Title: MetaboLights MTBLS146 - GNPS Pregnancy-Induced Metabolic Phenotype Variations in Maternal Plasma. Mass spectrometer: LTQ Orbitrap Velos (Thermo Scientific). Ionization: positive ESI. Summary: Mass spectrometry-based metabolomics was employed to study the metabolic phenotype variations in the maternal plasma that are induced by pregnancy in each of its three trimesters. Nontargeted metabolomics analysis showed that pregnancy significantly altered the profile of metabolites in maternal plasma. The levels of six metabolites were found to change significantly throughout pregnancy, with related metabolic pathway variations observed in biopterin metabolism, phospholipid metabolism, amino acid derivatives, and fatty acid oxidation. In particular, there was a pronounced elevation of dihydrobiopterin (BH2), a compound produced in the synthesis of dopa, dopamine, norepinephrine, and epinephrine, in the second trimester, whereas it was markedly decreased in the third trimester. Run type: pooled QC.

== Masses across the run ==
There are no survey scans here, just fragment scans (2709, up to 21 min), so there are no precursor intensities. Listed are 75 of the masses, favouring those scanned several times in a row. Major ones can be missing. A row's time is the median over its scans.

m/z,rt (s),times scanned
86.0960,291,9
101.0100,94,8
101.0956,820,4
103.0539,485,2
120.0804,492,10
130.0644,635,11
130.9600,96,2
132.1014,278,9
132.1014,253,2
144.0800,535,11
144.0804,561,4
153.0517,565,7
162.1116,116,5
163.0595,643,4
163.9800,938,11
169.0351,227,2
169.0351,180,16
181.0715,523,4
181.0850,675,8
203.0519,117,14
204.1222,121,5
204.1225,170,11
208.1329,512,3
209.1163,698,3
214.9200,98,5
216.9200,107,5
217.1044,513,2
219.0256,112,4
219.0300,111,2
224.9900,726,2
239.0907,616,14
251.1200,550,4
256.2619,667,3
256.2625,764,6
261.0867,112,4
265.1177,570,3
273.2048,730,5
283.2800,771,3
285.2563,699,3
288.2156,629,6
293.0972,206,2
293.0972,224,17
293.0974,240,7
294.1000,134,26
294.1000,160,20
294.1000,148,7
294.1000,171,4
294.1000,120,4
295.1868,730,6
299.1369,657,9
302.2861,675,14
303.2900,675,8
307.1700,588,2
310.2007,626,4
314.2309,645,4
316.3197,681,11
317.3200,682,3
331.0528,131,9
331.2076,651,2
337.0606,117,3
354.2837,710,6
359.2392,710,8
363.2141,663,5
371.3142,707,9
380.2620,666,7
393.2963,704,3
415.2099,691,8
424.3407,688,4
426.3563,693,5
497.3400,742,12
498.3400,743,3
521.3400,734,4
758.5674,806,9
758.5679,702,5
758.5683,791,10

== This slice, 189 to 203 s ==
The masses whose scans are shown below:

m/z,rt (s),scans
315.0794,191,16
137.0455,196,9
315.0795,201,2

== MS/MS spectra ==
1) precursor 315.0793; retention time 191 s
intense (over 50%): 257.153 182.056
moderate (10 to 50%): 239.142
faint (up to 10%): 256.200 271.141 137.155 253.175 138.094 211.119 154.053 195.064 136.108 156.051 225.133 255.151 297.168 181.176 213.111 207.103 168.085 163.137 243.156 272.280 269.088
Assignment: Best ion formula, uncertain: C10H16N2NaO8+. This scan alone may not settle the call. Much of the strong signal is not assigned to this ion.

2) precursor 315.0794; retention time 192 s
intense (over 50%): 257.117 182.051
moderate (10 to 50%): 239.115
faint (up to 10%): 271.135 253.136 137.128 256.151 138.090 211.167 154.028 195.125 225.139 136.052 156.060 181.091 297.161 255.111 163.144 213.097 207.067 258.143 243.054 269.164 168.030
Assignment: Best ion formula, uncertain: C10H16N2NaO8+. This scan alone may not settle the call. Much of the strong signal is not assigned to this ion.

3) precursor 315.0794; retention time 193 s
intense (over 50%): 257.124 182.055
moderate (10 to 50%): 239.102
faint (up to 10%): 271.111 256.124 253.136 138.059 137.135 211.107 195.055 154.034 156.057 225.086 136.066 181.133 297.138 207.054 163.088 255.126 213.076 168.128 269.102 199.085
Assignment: Best ion formula, uncertain: C10H16N2NaO8+. This scan alone may not settle the call. Much of the strong signal is not assigned to this ion.

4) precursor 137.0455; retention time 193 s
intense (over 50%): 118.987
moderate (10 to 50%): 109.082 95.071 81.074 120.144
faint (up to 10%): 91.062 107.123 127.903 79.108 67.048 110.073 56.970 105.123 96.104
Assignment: Best ion formula, uncertain: C5H5N4O+. This scan alone may not settle the call. Much of the strong signal is not assigned to this ion.

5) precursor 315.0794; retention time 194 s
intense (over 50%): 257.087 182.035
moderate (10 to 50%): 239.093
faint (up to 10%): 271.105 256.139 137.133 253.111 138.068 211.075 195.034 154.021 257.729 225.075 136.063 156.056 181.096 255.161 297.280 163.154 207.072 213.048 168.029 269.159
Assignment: Likely EDTA, O=C(O)CN(CCN(CC(=O)O)CC(=O)O)CC(=O)O (C10H16N2O8, [M+Na]+). This scan alone may not settle the call.
Candidates for C10H16N2O8 [M+Na]+, with the chance of each:
EDTA, O=C(O)CN(CCN(CC(=O)O)CC(=O)O)CC(=O)O (73%)
something else (27%)

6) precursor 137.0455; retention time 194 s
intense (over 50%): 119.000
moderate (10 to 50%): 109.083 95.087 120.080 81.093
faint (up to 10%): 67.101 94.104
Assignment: Best ion formula, uncertain: C5H5N4O+. This scan alone may not settle the call. Much of the strong signal is not assigned to this ion.

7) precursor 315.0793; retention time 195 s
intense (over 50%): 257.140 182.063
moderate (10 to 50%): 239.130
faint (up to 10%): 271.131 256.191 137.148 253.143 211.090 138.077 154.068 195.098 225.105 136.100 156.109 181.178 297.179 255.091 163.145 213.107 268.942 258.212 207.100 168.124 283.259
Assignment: The ion is C10H16N2NaO8+. This scan alone may not settle the call. Much of the strong signal is not assigned to this ion.

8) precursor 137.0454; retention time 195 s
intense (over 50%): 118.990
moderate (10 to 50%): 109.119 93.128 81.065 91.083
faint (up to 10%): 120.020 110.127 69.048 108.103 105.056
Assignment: Best ion formula, uncertain: C5H5N4O+. This scan alone may not settle the call. Much of the strong signal is not assigned to this ion.

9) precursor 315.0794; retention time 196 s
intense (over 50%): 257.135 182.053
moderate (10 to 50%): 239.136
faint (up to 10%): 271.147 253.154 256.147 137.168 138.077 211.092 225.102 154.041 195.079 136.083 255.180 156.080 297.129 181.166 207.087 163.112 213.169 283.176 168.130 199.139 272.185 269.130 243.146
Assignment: The ion is C10H16N2NaO8+. This scan alone may not settle the call. Much of the strong signal is not assigned to this ion.

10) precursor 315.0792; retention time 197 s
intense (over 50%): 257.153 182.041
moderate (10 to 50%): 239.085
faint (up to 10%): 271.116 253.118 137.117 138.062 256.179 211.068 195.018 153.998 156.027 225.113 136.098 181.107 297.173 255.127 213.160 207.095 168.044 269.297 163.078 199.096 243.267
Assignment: Best ion formula, uncertain: C10H16N2NaO8+. This scan alone may not settle the call. Much of the strong signal is not assigned to this ion.

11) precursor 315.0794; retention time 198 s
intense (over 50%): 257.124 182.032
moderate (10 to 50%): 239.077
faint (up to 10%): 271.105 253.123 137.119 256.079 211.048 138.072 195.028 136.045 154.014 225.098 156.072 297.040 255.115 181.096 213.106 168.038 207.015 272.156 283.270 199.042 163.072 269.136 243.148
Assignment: Best ion formula, uncertain: C10H16N2NaO8+. This scan alone may not settle the call. Much of the strong signal is not assigned to this ion.

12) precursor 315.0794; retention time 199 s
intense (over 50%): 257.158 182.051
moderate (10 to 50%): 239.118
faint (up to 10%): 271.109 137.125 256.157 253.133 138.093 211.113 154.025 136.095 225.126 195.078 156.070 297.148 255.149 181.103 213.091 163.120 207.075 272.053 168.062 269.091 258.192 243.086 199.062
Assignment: The ion is C10H16N2NaO8+. This scan alone may not settle the call. Much of the strong signal is not assigned to this ion.

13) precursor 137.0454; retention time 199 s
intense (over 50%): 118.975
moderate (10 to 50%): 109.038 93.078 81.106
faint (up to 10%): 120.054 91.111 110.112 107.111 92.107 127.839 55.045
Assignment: Best ion formula, uncertain: C5H5N4O+. This scan alone may not settle the call. Much of the strong signal is not assigned to this ion.

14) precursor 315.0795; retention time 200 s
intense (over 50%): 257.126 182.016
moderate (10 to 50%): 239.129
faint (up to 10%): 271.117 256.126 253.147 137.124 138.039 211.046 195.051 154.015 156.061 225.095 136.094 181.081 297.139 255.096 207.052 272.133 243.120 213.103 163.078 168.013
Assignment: The ion is C10H16N2NaO8+. This scan alone may not settle the call. Much of the strong signal is not assigned to this ion.

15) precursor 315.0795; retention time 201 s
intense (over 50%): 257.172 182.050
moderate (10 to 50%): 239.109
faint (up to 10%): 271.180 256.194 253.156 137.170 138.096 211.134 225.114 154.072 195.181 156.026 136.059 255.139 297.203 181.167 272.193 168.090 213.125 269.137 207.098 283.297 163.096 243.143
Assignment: The ion is C10H16N2NaO8+. This scan alone may not settle the call. Much of the strong signal is not assigned to this ion.

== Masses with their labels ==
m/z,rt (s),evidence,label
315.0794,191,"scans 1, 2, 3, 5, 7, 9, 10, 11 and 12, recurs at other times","likely EDTA, C10H16N2O8 [M+Na]+, usually a lab contaminant (perhaps background, or a peak's tail)"
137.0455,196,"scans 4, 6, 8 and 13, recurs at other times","tentatively C5H5N4O+ (the spectrum may be mixed) (perhaps background, or a peak's tail)"
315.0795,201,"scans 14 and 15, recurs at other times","probably C10H16N2NaO8+ (the spectrum may be mixed) (perhaps background, or a peak's tail)"